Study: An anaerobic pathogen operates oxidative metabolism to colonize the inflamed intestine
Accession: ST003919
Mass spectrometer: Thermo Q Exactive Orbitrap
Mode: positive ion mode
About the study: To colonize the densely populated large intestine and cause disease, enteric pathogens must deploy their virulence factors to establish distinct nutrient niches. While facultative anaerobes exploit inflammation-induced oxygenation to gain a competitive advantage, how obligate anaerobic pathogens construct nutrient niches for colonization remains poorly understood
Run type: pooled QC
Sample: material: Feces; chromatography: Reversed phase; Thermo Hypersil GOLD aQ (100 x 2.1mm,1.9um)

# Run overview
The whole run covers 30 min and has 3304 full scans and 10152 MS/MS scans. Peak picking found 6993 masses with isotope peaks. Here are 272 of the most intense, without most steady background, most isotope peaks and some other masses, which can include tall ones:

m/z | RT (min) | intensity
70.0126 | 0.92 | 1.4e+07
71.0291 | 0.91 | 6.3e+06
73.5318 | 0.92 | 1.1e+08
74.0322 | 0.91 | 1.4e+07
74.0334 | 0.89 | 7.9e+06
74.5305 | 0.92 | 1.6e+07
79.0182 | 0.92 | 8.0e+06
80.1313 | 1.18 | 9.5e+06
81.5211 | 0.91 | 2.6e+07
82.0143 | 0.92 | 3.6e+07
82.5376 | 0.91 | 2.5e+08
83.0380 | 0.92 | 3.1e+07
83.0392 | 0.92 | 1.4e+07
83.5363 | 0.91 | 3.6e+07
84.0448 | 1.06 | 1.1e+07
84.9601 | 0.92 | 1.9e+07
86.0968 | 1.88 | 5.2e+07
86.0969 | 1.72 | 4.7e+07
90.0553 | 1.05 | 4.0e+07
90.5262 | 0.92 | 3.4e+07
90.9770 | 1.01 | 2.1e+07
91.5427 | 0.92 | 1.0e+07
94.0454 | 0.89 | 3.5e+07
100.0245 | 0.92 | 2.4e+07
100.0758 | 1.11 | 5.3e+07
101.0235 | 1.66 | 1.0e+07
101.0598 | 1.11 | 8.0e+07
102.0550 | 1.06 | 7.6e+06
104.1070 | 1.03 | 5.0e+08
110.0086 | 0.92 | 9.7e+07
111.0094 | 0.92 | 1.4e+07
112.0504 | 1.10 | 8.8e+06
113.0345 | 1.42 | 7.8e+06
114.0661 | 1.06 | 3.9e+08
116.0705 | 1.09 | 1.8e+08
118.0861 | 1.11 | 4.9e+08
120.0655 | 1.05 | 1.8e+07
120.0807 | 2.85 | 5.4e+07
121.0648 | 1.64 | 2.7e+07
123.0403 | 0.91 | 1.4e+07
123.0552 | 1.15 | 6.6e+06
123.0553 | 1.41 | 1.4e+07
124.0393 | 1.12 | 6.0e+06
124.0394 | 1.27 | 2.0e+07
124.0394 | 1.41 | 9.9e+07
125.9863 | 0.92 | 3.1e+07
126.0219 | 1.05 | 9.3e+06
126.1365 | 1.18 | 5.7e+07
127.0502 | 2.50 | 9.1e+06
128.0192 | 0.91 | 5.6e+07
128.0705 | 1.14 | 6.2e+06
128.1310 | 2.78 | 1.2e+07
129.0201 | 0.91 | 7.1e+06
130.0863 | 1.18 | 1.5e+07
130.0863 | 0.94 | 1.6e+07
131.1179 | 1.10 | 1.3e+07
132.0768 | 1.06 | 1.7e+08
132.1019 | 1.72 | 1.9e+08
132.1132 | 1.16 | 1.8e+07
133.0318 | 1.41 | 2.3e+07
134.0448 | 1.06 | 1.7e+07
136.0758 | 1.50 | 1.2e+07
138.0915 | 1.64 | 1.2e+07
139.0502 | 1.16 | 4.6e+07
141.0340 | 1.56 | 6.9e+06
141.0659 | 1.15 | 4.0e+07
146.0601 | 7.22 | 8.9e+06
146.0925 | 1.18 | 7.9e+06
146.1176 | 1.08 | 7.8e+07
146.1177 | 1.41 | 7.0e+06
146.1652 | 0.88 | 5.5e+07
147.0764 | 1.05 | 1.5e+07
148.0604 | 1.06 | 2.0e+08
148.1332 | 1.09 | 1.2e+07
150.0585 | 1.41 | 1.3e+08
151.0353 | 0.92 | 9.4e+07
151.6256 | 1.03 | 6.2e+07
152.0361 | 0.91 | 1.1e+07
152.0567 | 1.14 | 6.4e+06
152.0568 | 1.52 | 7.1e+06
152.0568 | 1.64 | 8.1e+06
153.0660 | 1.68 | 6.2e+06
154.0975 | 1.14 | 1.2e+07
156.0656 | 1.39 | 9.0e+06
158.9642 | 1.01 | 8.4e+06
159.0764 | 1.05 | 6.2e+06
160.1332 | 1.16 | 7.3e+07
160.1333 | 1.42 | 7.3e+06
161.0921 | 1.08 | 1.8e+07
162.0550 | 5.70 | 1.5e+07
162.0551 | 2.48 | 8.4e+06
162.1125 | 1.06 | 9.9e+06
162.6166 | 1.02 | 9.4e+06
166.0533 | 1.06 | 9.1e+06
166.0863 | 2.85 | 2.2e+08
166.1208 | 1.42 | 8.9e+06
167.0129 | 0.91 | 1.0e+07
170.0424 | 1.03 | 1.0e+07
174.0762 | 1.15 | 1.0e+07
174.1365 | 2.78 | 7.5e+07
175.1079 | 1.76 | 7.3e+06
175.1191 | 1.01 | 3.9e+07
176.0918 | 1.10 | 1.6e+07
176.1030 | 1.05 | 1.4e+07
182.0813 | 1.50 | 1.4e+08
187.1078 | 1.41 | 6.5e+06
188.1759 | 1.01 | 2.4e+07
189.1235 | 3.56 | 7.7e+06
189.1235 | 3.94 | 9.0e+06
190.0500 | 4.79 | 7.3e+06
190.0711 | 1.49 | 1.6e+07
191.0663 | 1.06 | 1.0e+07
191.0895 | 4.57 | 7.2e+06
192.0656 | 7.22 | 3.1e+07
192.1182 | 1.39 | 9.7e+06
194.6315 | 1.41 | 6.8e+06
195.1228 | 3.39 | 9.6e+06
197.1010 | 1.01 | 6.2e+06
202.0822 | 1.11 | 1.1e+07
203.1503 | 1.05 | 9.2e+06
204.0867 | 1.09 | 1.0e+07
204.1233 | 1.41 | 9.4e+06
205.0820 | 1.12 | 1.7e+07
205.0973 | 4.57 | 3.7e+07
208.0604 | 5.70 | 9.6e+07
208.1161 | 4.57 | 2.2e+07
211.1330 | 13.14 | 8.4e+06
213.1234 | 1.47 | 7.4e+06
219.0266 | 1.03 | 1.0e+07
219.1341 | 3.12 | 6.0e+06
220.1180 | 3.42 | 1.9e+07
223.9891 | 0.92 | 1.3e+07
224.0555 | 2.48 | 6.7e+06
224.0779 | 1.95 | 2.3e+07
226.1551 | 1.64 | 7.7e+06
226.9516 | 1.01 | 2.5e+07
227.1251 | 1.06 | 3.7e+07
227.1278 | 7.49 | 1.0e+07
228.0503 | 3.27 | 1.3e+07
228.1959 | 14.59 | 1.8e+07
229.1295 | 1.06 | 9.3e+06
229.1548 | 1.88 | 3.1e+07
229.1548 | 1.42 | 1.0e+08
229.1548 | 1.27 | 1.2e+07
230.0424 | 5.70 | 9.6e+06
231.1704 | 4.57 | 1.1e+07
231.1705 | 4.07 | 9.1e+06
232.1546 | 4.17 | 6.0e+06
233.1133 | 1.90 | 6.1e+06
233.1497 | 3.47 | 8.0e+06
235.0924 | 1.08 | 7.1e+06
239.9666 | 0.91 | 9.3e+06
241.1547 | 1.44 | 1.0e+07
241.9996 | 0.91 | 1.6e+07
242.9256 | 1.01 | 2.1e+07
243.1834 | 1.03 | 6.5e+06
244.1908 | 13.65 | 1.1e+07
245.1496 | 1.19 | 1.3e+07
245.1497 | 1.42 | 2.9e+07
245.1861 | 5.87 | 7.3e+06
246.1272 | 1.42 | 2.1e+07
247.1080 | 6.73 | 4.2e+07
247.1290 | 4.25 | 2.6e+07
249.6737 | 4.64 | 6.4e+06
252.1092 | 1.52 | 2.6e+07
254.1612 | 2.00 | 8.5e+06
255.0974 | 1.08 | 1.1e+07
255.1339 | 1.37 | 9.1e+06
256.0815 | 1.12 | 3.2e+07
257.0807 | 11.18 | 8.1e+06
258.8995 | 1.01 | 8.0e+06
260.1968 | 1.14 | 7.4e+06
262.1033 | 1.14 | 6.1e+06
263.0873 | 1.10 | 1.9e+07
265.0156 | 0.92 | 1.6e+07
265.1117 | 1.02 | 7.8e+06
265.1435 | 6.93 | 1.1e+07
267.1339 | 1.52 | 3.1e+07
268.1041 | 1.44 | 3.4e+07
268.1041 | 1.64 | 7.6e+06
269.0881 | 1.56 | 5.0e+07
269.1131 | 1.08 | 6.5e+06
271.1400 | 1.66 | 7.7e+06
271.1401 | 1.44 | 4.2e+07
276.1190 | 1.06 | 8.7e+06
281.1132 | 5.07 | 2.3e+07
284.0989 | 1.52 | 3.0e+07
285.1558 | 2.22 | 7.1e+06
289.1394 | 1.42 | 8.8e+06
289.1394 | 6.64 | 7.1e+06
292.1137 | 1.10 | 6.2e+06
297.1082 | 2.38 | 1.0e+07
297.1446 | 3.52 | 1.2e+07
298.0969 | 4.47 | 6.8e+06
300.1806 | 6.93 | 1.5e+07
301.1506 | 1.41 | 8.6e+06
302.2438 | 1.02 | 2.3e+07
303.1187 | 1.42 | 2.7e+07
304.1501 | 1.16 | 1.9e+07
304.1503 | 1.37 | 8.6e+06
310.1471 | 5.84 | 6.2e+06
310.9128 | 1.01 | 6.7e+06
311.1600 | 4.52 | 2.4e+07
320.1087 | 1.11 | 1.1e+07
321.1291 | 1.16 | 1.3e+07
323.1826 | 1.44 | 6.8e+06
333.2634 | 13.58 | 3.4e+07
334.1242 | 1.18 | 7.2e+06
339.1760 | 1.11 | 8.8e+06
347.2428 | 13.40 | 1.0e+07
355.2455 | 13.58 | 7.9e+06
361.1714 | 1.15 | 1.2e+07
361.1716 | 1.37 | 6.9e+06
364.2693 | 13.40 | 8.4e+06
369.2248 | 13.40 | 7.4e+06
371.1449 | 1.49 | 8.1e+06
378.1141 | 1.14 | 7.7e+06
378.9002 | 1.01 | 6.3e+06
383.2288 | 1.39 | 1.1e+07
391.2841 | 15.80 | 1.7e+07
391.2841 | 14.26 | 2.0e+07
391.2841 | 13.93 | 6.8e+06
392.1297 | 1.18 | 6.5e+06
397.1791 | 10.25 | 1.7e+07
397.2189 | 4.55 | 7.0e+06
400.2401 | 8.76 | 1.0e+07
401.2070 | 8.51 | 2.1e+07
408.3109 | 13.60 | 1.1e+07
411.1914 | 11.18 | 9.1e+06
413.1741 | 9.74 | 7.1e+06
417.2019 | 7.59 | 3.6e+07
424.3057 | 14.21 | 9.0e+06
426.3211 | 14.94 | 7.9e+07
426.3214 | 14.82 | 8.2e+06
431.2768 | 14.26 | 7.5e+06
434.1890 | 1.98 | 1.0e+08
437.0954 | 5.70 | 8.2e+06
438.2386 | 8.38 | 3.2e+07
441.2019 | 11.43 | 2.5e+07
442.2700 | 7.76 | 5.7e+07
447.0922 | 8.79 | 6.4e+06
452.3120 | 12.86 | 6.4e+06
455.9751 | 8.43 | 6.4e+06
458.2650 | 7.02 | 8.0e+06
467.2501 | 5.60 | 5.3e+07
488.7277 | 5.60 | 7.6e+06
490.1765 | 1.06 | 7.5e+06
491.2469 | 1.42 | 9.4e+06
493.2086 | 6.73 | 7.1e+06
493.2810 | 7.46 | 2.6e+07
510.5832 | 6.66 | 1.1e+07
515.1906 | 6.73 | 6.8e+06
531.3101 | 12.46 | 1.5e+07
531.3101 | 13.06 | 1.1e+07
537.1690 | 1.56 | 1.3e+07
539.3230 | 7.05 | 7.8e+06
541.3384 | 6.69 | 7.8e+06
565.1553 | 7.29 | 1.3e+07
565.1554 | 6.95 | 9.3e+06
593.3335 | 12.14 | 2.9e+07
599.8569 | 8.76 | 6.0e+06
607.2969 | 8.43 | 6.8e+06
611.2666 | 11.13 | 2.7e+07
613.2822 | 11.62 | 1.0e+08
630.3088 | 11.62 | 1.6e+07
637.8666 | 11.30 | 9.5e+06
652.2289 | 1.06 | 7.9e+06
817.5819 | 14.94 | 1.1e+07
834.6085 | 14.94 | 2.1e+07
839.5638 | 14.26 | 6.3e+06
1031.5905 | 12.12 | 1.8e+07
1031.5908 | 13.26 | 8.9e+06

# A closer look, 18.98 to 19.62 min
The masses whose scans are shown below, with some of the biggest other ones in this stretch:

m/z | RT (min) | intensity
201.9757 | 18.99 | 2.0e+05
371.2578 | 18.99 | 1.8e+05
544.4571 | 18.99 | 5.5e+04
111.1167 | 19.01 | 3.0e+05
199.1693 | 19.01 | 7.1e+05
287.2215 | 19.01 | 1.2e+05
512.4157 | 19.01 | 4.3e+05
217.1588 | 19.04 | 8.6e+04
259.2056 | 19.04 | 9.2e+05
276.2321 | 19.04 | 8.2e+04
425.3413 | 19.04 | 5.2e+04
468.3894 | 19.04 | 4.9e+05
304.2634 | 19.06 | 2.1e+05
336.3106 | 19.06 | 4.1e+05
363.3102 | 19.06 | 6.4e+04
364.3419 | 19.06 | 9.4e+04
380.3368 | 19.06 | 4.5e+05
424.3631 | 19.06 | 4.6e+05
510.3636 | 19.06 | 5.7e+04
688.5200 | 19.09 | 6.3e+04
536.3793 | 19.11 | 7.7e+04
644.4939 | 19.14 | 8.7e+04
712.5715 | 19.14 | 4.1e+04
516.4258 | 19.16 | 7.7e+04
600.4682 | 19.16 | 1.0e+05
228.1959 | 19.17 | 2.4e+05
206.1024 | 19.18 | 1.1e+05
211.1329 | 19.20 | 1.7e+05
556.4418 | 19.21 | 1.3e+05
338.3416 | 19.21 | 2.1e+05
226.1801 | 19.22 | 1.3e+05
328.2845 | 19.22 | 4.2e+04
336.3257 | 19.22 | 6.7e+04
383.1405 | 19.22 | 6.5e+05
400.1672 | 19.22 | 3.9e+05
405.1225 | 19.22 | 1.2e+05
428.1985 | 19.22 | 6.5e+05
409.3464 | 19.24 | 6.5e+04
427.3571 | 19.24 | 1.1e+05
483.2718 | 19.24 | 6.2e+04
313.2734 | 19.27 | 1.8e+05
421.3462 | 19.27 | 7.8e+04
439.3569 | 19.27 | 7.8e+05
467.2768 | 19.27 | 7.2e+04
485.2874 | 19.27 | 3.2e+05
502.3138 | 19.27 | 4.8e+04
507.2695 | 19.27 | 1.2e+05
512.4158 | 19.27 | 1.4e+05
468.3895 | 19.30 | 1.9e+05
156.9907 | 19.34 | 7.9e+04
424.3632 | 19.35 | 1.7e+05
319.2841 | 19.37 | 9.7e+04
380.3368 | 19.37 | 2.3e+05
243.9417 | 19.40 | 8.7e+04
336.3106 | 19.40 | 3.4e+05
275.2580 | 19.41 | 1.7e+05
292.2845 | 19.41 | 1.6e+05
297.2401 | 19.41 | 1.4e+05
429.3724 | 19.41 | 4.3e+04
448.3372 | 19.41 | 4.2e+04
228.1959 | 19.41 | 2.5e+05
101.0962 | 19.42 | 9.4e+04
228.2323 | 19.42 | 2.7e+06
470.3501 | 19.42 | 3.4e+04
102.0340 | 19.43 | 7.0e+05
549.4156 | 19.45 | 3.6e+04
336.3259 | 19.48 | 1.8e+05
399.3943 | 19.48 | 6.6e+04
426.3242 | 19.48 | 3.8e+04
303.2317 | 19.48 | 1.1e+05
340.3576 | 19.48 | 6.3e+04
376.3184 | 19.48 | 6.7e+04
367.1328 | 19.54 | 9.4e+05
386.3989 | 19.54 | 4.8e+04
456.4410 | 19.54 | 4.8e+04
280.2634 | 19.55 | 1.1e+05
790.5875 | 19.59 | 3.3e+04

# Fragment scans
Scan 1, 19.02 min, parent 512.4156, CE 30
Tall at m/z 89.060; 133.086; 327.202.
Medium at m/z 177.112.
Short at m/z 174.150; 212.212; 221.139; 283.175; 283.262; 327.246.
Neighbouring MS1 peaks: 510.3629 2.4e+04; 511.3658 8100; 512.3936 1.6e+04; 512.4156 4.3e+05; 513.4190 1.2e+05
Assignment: C26H58NO8+; most likely C26H54O8 as [M+NH4]+. No structure assigned. Likely class: Organooxygen compounds.
Annotated peaks: 327.202 = C14H31O8+; 283.175 = C12H27O7+; 221.139 = C10H21O5+; 177.112 = C8H17O4+; 133.086 = C6H13O3+; 89.060 = C4H9O2+

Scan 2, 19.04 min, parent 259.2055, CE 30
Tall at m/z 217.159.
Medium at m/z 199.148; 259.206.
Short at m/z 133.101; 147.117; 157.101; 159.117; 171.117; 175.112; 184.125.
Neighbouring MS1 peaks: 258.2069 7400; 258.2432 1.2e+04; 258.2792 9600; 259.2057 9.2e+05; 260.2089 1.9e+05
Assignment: Composition C18H27O+; not identified further.
Annotated peaks: 259.206 = C18H27O+ precursor; 217.159 = C15H21O+ loss of C3H6; 199.148 = C15H19+ loss of C3H8O; 171.117 = C13H15+ loss of C5H12O; 157.101 = C12H13+

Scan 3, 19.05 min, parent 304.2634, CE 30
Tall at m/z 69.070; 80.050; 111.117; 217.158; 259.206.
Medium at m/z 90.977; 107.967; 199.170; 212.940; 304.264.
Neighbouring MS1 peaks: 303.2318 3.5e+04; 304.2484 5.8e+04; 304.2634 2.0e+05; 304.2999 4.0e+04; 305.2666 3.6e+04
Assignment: Composition C20H34NO+; not identified further.
Annotated peaks: 304.264 = C20H34NO+ precursor; 259.206 = C18H27O+ loss of C2H7N; 217.158 = C15H21O+ loss of C5H13N; 111.117 = C8H15+; 80.050 = C5H6N+; 69.070 = C5H9+

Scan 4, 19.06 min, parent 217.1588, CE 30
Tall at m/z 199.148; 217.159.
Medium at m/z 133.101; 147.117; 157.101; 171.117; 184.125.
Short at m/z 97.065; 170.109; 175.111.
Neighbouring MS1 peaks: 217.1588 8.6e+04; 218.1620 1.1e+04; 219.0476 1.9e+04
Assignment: Comes out with scan 2, which has this ion among its fragments, so it may be a piece formed before the scan. Going by this scan only: Composition C15H21O+; not identified further.
Annotated peaks: 217.159 = C15H21O+ precursor; 199.148 = C15H19+ loss of H2O; 184.125 = C14H16+•; 175.111 = C12H15O+ loss of C3H6; 171.117 = C13H15+ loss of C2H6O; 170.109 = C13H14+•; 157.101 = C12H13+ loss of C3H8O; 147.117 = C11H15+ loss of C4H6O; 133.101 = C10H13+ loss of C5H8O; 97.065 = C6H9O+

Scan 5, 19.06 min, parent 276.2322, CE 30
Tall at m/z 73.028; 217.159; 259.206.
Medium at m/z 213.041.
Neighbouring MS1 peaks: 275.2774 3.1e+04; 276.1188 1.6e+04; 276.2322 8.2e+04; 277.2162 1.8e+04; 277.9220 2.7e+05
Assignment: Composition C18H30NO+; not identified further.
Annotated peaks: 259.206 = C18H27O+ loss of NH3; 217.159 = C15H21O+ loss of C3H9N

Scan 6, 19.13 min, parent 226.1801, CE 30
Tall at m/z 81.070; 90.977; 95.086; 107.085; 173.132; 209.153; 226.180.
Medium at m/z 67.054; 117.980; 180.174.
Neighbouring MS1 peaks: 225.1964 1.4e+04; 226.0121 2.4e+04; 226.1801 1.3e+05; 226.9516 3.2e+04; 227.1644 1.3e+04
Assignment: Composition C13H24NO2+; not identified further.
Annotated peaks: 226.180 = C13H24NO2+ precursor; 209.153 = C13H21O2+ loss of NH3; 180.174 = C12H22N+ loss of CH2O2; 173.132 = C13H17+ loss of 2 H2O + NH3; 107.085 = C8H11+; 95.086 = C7H11+; 81.070 = C6H9+; 67.054 = C5H7+

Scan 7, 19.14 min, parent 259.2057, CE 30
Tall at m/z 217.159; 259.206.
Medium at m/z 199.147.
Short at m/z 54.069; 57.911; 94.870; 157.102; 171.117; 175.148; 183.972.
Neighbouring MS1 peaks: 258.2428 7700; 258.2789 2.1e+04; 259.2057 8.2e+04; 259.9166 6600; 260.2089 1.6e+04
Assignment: Composition C18H27O+; not identified further.
Annotated peaks: 259.206 = C18H27O+ precursor; 217.159 = C15H21O+ loss of C3H6; 199.147 = C15H19+ loss of C3H8O; 175.148 = C13H19+ loss of C5H8O; 171.117 = C13H15+ loss of C5H12O; 157.102 = C12H13+

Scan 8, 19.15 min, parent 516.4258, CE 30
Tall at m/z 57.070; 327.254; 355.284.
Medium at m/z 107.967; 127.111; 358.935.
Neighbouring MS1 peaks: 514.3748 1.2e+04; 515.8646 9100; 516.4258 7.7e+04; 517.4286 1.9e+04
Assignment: Composition C29H58NO6+; not identified further. Likely class: Glycerolipids.
Annotated peaks: 355.284 = C21H39O4+; 327.254 = C19H35O4+; 127.111 = C8H15O+; 57.070 = C4H9+

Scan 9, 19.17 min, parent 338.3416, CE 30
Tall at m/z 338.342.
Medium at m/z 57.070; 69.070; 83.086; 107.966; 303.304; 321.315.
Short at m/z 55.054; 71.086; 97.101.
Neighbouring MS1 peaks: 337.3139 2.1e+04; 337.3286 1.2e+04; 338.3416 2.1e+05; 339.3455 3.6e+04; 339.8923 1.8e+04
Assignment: C22H43NO, [M+H]+: FA 22:1 amide or an isomer (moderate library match). (fatty acid amide).
Annotated peaks: 338.342 = C22H44NO+ precursor; 321.315 = C22H41O+ loss of NH3; 303.304 = C22H39+ loss of H2O + NH3; 97.101 = C7H13+; 83.086 = C6H11+; 71.086 = C5H11+; 69.070 = C5H9+; 57.070 = C4H9+; 55.054 = C4H7+

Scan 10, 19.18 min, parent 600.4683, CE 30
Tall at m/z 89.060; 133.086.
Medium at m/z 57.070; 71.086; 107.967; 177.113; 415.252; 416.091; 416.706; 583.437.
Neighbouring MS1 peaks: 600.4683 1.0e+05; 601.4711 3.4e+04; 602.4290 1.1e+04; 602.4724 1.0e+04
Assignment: [M+NH4]+ of C30H62O10. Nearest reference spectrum Polidocanol, CCCCCCCCCCCCOCCOCCOCCOCCOCCOCCOCCOCCOCCO; the fit is partial, so an isomer is as likely. Chain isomers are possible. Class: Organic oxygen compounds > Organooxygen compounds.
Annotated peaks: 177.113 = C8H17O4+; 133.086 = C6H13O3+; 89.060 = C4H9O2+; 71.086 = C5H11+; 57.070 = C4H9+

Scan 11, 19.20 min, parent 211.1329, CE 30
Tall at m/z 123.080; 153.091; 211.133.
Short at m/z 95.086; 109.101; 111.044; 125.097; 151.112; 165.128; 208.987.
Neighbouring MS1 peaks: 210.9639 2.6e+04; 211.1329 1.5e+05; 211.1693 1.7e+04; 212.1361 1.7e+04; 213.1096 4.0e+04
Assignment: Composition C12H19O3+; not identified further.
Annotated peaks: 211.133 = C12H19O3+ precursor; 165.128 = C11H17O+ loss of CH2O2; 153.091 = C9H13O2+ loss of C3H6O; 151.112 = C10H15O+ loss of C2H4O2; 125.097 = C8H13O+ loss of C4H6O2; 123.080 = C8H11O+ loss of C4H8O2; 111.044 = C6H7O2+; 109.101 = C8H13+; 95.086 = C7H11+

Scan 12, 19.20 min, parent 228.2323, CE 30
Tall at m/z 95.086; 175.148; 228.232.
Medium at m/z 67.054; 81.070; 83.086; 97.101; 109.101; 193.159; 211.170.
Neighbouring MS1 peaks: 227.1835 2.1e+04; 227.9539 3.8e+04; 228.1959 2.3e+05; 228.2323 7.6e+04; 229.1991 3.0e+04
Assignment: C14H30NO+; most likely C14H29NO as [M+H]+. No structure assigned.
Annotated peaks: 228.232 = C14H30NO+ precursor; 109.101 = C8H13+; 97.101 = C7H13+; 95.086 = C7H11+; 83.086 = C6H11+; 81.070 = C6H9+; 67.054 = C5H7+
Possible structures for C14H29NO [M+H]+ (probability): 2-aminotetradec-3-en-1-ol, CCCCCCCCCCC=CC(N)CO: 27%; not listed: 73%

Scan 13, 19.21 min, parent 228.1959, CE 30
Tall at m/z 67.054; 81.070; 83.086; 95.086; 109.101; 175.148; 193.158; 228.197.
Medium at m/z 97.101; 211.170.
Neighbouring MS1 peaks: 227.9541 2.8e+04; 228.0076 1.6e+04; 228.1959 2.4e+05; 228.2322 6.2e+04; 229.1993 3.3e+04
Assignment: Composition C13H26NO2+; not identified further. Likely class: Fatty Acyls.
Annotated peaks: 228.197 = C13H26NO2+ precursor; 211.170 = C13H23O2+ loss of NH3; 193.158 = C13H21O+ loss of H2O + NH3; 175.148 = C13H19+ loss of 2 H2O + NH3; 109.101 = C8H13+; 97.101 = C7H13+; 95.086 = C7H11+; 83.086 = C6H11+; 81.070 = C6H9+; 67.054 = C5H7+

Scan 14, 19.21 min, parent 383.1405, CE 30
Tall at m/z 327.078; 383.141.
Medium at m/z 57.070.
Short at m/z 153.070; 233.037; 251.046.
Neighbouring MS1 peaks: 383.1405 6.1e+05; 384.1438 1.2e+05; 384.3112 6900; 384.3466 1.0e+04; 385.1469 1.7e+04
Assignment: [M+H]+ of C22H23O4P; a weak lead is (2-tert-butylphenyl) diphenyl phosphate, CC(C)(C)c1ccccc1OP(=O)(Oc1ccccc1)Oc1ccccc1 or something close to it.
Annotated peaks: 383.141 = C22H24O4P+ precursor; 327.078 = C18H16O4P+ loss of C4H8; 233.037 = C12H10O3P+; 57.070 = C4H9+
Possible structures for C22H23O4P [M+H]+ (probability): (2-tert-butylphenyl) diphenyl phosphate, CC(C)(C)c1ccccc1OP(=O)(Oc1ccccc1)Oc1ccccc1: 31%; (4-tert-butylphenyl) diphenyl phosphate, CC(C)(C)c1ccc(OP(=O)(Oc2ccccc2)Oc2ccccc2)cc1: 22%; not listed: 47%

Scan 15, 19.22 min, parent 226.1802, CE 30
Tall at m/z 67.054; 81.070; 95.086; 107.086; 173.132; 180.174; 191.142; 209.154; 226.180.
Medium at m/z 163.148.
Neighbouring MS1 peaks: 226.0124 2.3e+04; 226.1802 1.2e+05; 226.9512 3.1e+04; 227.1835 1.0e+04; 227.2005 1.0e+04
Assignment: Composition C13H24NO2+; not identified further.
Annotated peaks: 226.180 = C13H24NO2+ precursor; 209.154 = C13H21O2+ loss of NH3; 180.174 = C12H22N+ loss of CH2O2; 173.132 = C13H17+ loss of 2 H2O + NH3; 163.148 = C12H19+ loss of CH5NO2; 107.086 = C8H11+; 95.086 = C7H11+; 81.070 = C6H9+; 67.054 = C5H7+

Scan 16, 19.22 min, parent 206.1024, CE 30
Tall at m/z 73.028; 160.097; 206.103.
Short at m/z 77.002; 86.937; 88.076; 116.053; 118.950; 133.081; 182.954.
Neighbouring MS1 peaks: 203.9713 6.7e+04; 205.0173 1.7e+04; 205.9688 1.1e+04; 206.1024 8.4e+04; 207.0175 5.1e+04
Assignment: C8H16NO5+; most likely C8H15NO5 as [M+H]+. No structure assigned. Likely class: Carboxylic acids and derivatives.
Annotated peaks: 206.103 = C8H16NO5+ precursor; 160.097 = C7H14NO3+ loss of CH2O2; 88.076 = C4H10NO+; 73.028 = C3H5O2+
Possible structures for C8H15NO5 [M+H]+ (probability): O=COCCN(CCO)CCOC=O (in silico): 12%; not listed: 88%

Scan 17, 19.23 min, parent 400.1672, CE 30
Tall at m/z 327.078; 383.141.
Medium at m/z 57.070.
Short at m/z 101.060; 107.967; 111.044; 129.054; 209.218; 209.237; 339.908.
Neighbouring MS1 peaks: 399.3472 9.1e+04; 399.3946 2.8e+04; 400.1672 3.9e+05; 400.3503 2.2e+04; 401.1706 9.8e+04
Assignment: Comes out with scan 14, and the two masses fit one molecule, C22H23O4P, as [M+H]+ there and [M+NH4]+ here. That would make the ion C22H27NO4P+.
Annotated peaks: 383.141 = C22H24O4P+ loss of NH3; 327.078 = C18H16O4P+ loss of C4H11N; 57.070 = C4H9+

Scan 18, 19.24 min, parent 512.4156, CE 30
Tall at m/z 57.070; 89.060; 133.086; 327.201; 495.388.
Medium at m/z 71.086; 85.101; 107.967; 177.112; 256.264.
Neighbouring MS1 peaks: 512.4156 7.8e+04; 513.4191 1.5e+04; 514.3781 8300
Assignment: C26H58NO8+; most likely C26H54O8 as [M+NH4]+. No structure assigned. Likely class: Organooxygen compounds.
Annotated peaks: 495.388 = C26H55O8+ loss of NH3; 327.201 = C14H31O8+; 256.264 = C16H34NO+; 177.112 = C8H17O4+; 133.086 = C6H13O3+; 89.060 = C4H9O2+; 85.101 = C6H13+; 71.086 = C5H11+; 57.070 = C4H9+

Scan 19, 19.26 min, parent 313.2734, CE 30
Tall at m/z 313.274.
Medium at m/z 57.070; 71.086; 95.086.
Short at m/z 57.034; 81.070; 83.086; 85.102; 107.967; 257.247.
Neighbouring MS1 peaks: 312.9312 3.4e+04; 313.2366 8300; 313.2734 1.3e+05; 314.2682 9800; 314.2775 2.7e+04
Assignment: Composition C19H37O3+; not identified further. Likely class: Glycerolipids.
Annotated peaks: 313.274 = C19H37O3+ precursor; 257.247 = C16H33O2+ loss of C3H4O; 95.086 = C7H11+; 85.102 = C6H13+; 83.086 = C6H11+; 81.070 = C6H9+; 71.086 = C5H11+; 57.070 = C4H9+; 57.034 = C3H5O+

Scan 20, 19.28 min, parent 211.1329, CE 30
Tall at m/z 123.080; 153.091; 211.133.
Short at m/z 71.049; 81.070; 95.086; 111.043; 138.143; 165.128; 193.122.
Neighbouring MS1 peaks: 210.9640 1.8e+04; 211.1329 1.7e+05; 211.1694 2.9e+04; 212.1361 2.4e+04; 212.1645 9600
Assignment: Composition C12H19O3+; not identified further.
Annotated peaks: 211.133 = C12H19O3+ precursor; 193.122 = C12H17O2+ loss of H2O; 165.128 = C11H17O+ loss of CH2O2; 153.091 = C9H13O2+ loss of C3H6O; 123.080 = C8H11O+ loss of C4H8O2; 111.043 = C6H7O2+; 95.086 = C7H11+; 81.070 = C6H9+; 71.049 = C4H7O+

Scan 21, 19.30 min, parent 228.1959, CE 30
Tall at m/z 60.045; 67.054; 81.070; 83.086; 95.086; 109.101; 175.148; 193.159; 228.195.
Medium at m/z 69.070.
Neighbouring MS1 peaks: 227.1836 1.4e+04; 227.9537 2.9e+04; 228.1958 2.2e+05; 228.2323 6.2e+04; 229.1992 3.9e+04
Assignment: Composition C13H26NO2+; not identified further. Likely class: Fatty Acyls.
Annotated peaks: 228.195 = C13H26NO2+ precursor; 193.159 = C13H21O+ loss of H2O + NH3; 175.148 = C13H19+ loss of 2 H2O + NH3; 109.101 = C8H13+; 95.086 = C7H11+; 83.086 = C6H11+; 81.070 = C6H9+; 69.070 = C5H9+; 67.054 = C5H7+; 60.045 = C2H6NO+

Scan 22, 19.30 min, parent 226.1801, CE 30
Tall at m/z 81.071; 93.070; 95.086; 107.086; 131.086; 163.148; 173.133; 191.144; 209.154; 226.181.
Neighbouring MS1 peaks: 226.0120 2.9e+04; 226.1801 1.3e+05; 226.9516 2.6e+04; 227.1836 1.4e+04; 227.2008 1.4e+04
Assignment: Composition C13H24NO2+; not identified further.
Annotated peaks: 226.181 = C13H24NO2+ precursor; 209.154 = C13H21O2+ loss of NH3; 191.144 = C13H19O+ loss of H2O + NH3; 173.133 = C13H17+ loss of 2 H2O + NH3; 163.148 = C12H19+ loss of CH5NO2; 131.086 = C10H11+; 107.086 = C8H11+; 95.086 = C7H11+; 93.070 = C7H9+; 81.071 = C6H9+

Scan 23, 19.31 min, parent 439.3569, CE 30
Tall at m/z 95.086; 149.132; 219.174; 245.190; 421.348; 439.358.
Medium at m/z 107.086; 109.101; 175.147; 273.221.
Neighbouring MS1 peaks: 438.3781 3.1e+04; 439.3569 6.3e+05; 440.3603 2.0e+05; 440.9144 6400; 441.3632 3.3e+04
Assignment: Composition C30H47O2+; not identified further.
Annotated peaks: 439.358 = C30H47O2+ precursor; 421.348 = C30H45O+ loss of H2O; 273.221 = C19H29O+; 245.190 = C17H25O+; 219.174 = C15H23O+; 175.147 = C13H19+; 149.132 = C11H17+; 109.101 = C8H13+; 107.086 = C8H11+; 95.086 = C7H11+

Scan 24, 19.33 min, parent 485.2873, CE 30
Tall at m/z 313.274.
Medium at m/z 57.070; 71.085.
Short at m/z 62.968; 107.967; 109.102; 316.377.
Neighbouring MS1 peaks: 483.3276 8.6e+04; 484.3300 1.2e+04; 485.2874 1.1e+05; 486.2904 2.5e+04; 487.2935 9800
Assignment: Lipid LPG 16:0 (C22H45O9P, [M+H]+); chains and positions are not fixed.
Annotated peaks: 313.274 = C19H37O3+; 109.102 = C8H13+; 71.085 = C5H11+; 57.070 = C4H9+

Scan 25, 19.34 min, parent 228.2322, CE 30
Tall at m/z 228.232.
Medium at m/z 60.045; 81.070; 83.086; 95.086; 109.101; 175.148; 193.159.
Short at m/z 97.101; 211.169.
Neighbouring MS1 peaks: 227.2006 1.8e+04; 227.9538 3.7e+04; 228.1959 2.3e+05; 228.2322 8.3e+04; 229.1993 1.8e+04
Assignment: C14H30NO+; most likely C14H29NO as [M+H]+. No structure assigned.
Annotated peaks: 228.232 = C14H30NO+ precursor; 109.101 = C8H13+; 97.101 = C7H13+; 95.086 = C7H11+; 83.086 = C6H11+; 81.070 = C6H9+; 60.045 = C2H6NO+
Possible structures for C14H29NO [M+H]+ (probability): 2-aminotetradec-3-en-1-ol, CCCCCCCCCCC=CC(N)CO: 27%; not listed: 73%

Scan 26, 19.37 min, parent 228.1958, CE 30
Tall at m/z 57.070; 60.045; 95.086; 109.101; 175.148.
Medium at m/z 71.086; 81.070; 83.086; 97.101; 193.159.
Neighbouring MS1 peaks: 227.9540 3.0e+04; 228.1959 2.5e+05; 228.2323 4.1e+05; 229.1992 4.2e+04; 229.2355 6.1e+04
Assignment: Composition C13H26NO2+; not identified further.
Annotated peaks: 193.159 = C13H21O+ loss of H2O + NH3; 175.148 = C13H19+ loss of 2 H2O + NH3; 109.101 = C8H13+; 97.101 = C7H13+; 95.086 = C7H11+; 83.086 = C6H11+; 81.070 = C6H9+; 71.086 = C5H11+; 60.045 = C2H6NO+; 57.070 = C4H9+

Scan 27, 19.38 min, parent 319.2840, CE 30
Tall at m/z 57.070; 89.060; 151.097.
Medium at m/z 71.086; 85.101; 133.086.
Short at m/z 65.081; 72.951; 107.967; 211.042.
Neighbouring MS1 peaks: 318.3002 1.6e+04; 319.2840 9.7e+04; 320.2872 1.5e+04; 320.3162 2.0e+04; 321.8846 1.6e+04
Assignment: Putatively Triethylene Glycol Monododecyl Ether (C18H38O4, [M+H]+): CCCCCCCCCCCCOCCOCCOCCO The spectrum does not place double bonds or branches.
Annotated peaks: 151.097 = C6H15O4+; 85.101 = C6H13+; 71.086 = C5H11+; 57.070 = C4H9+

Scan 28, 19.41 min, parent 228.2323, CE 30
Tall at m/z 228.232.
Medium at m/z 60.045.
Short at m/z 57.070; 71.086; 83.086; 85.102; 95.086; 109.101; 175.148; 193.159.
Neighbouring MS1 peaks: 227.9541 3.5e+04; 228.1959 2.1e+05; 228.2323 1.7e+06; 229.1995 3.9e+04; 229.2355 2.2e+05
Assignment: Composition C14H30NO+; not identified further.
Annotated peaks: 228.232 = C14H30NO+ precursor; 109.101 = C8H13+; 95.086 = C7H11+; 85.102 = C6H13+; 83.086 = C6H11+; 71.086 = C5H11+; 60.045 = C2H6NO+; 57.070 = C4H9+
Possible structures for C14H29NO [M+H]+ (probability): N-dodecylacetamide, CCCCCCCCCCCCNC(C)=O: 13%; not listed: 87%

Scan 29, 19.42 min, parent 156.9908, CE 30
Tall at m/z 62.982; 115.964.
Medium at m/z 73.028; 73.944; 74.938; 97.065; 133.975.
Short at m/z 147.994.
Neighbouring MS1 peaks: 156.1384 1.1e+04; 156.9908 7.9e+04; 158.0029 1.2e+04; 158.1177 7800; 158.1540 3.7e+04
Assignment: Likely inorganic or metal-containing ion.

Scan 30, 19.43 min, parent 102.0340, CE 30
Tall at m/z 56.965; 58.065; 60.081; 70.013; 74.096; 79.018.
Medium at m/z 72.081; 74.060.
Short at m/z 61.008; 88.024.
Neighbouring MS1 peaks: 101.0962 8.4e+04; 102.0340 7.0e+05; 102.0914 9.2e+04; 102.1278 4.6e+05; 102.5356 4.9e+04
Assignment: No formula scored well. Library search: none.

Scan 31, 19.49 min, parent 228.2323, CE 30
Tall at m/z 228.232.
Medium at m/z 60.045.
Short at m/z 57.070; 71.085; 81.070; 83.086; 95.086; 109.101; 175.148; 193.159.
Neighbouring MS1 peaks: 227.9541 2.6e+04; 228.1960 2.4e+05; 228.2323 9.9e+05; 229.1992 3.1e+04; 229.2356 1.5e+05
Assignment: Composition C14H30NO+; not identified further.
Annotated peaks: 228.232 = C14H30NO+ precursor; 109.101 = C8H13+; 95.086 = C7H11+; 83.086 = C6H11+; 81.070 = C6H9+; 71.085 = C5H11+; 60.045 = C2H6NO+; 57.070 = C4H9+
Possible structures for C14H29NO [M+H]+ (probability): N-dodecylacetamide, CCCCCCCCCCCCNC(C)=O: 13%; not listed: 87%

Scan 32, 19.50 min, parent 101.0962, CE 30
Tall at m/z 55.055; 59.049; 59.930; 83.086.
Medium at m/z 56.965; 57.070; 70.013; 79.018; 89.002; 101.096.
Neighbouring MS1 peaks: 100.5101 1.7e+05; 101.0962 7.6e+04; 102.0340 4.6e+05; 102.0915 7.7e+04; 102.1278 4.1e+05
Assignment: C6H13O+; most likely C6H12O as [M+H]+. No structure assigned. The spectrum may be mixed.
Annotated peaks: 101.096 = C6H13O+ precursor; 83.086 = C6H11+ loss of H2O; 59.049 = C3H7O+ loss of C3H6; 57.070 = C4H9+ loss of C2H4O; 55.055 = C4H7+ loss of C2H6O
Possible structures for C6H12O [M+H]+ (probability): Methyl isobutyl ketone, CC(=O)CC(C)C: 34%; 3-Hexen-1-ol, CCC=CCCO: 3%; Ethyl isopropyl ketone, CCC(=O)C(C)C: 3%; not listed: 60%

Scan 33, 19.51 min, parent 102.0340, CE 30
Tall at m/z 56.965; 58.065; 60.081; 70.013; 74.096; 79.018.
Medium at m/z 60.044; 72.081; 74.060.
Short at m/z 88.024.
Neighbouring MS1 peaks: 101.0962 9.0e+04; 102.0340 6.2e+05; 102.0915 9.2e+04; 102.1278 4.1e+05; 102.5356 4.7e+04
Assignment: No formula scored well. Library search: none. The spectrum may be mixed.

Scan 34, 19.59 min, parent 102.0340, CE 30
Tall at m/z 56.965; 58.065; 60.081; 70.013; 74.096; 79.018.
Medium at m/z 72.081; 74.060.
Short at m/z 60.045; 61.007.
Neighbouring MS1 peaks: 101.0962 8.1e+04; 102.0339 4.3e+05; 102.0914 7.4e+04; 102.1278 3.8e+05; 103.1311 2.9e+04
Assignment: No formula scored well. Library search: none. The spectrum may be mixed.

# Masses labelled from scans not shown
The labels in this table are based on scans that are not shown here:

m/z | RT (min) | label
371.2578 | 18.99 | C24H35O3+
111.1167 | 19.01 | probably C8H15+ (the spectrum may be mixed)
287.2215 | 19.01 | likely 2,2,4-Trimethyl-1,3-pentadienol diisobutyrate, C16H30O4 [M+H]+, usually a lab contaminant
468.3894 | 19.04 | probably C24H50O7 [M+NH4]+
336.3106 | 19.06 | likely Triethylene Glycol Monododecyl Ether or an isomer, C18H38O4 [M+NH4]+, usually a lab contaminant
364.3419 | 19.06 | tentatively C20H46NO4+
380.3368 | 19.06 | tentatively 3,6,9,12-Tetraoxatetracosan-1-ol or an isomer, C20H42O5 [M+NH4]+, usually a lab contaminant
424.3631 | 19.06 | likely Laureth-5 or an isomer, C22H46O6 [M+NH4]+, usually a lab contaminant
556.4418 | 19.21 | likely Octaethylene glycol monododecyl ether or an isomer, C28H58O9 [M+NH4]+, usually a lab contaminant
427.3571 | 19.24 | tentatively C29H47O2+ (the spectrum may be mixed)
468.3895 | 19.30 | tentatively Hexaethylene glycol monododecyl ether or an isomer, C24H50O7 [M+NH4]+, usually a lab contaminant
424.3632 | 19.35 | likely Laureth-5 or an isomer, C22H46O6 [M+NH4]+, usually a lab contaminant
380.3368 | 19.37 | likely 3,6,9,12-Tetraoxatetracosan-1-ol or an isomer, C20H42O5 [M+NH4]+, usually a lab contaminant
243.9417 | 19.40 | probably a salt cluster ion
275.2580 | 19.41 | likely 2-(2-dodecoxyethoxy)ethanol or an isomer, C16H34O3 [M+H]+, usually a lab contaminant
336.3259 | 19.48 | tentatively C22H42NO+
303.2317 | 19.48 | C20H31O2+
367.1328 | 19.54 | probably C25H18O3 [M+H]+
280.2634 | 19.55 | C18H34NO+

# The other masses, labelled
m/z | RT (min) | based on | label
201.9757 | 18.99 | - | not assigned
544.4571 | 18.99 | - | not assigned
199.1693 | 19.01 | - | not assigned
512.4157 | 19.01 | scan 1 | probably C26H54O8 [M+NH4]+
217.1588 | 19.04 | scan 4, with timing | C15H21O+, probably an in-source fragment of the molecule that gives 259.2056 (C18H27O+)
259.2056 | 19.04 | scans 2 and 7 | C18H27O+
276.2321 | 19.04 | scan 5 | C18H30NO+
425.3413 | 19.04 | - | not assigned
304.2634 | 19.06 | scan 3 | C20H34NO+
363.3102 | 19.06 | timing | probably [M+H]+ of the molecule that gives 380.3368 (tentatively 3,6,9,12-Tetraoxatetracosan-1-ol or an isomer), usually a lab contaminant
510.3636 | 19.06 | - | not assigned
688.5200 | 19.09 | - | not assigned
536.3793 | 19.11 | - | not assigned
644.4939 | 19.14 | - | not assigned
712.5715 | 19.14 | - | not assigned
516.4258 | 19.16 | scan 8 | C29H58NO6+
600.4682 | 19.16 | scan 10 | tentatively Polidocanol or an isomer, C30H62O10 [M+NH4]+, usually a lab contaminant
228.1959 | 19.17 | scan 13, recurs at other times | C13H26NO2+ (perhaps background, or a peak's tail)
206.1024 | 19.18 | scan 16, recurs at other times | probably C8H15NO5 [M+H]+ (perhaps background, or a peak's tail)
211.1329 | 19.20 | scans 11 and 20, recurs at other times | C12H19O3+ (perhaps background, or a peak's tail)
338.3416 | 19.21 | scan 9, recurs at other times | tentatively FA 22:1 amide or an isomer, C22H43NO [M+H]+, usually a lab contaminant (perhaps background, or a peak's tail)
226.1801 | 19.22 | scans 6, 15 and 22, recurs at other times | C13H24NO2+ (perhaps background, or a peak's tail)
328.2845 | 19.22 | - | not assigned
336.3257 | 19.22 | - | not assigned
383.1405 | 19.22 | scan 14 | tentatively (2-tert-butylphenyl) diphenyl phosphate or an isomer, C22H23O4P [M+H]+, usually a lab contaminant
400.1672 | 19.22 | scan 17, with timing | probably [M+NH4]+ of the molecule that gives 383.1405 (tentatively (2-tert-butylphenyl) diphenyl phosphate or an isomer), usually a lab contaminant
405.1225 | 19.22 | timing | probably [M+Na]+ of the molecule that gives 383.1405 (tentatively (2-tert-butylphenyl) diphenyl phosphate or an isomer), usually a lab contaminant
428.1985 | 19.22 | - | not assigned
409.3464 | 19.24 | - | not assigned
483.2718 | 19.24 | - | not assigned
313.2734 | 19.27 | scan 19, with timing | C19H37O3+, probably an in-source fragment of the molecule that gives 485.2874 (LPG 16:0)
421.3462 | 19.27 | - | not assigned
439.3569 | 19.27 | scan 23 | C30H47O2+
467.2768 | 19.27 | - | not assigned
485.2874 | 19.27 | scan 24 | LPG 16:0, C22H45O9P [M+H]+
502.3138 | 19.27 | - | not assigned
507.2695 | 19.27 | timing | probably [M+Na]+ of the molecule that gives 485.2874 (LPG 16:0)
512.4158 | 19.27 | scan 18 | probably C26H54O8 [M+NH4]+
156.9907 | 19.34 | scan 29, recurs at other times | probably an inorganic or metal-containing ion (perhaps background, or a peak's tail)
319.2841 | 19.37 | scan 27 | putatively Triethylene Glycol Monododecyl Ether or an isomer, C18H38O4 [M+H]+, usually a lab contaminant
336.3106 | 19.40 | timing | probably [M+NH4]+ of the molecule that gives 319.2841 (putatively Triethylene Glycol Monododecyl Ether or an isomer), usually a lab contaminant
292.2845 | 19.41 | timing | probably [M+NH4]+ of the molecule that gives 275.2580 (likely 2-(2-dodecoxyethoxy)ethanol or an isomer), usually a lab contaminant
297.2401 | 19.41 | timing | probably [M+Na]+ of the molecule that gives 275.2580 (likely 2-(2-dodecoxyethoxy)ethanol or an isomer), usually a lab contaminant
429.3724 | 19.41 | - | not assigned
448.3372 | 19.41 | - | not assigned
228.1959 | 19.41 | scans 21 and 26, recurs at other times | C13H26NO2+ (perhaps background, or a peak's tail)
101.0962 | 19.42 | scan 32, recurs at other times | probably C6H12O [M+H]+ (the spectrum may be mixed) (perhaps background, or a peak's tail)
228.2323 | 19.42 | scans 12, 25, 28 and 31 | probably C14H29NO [M+H]+
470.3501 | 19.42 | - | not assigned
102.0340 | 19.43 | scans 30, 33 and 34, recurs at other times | not assigned (perhaps background, or a peak's tail)
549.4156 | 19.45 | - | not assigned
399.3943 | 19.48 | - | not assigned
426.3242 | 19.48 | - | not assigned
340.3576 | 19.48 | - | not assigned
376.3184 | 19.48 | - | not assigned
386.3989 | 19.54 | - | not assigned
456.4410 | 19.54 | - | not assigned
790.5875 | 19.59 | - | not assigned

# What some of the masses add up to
- At 19.06 min, 2 masses probably come from one molecule, tentatively 3,6,9,12-Tetraoxatetracosan-1-ol or an isomer (C20H42O5), usually a lab contaminant: 380.3368 [M+NH4]+ and 363.3102 [M+H]+.
- At 19.22 min, 3 masses probably come from one molecule, tentatively (2-tert-butylphenyl) diphenyl phosphate or an isomer (C22H23O4P), usually a lab contaminant: 383.1405 [M+H]+, 405.1225 [M+Na]+ and 400.1672 [M+NH4]+.
- At 19.27 min, 3 masses probably come from one molecule, LPG 16:0 (C22H45O9P): 485.2874 [M+H]+, 507.2695 [M+Na]+ and 313.2734 fragment.
- At 19.37 min, 2 masses probably come from one molecule, putatively Triethylene Glycol Monododecyl Ether or an isomer (C18H38O4), usually a lab contaminant: 319.2841 [M+H]+ and 336.3106 [M+NH4]+.
- At 19.41 min, 3 masses probably come from one molecule, likely 2-(2-dodecoxyethoxy)ethanol or an isomer (C16H34O3), usually a lab contaminant: 275.2580 [M+H]+, 297.2401 [M+Na]+ and 292.2845 [M+NH4]+.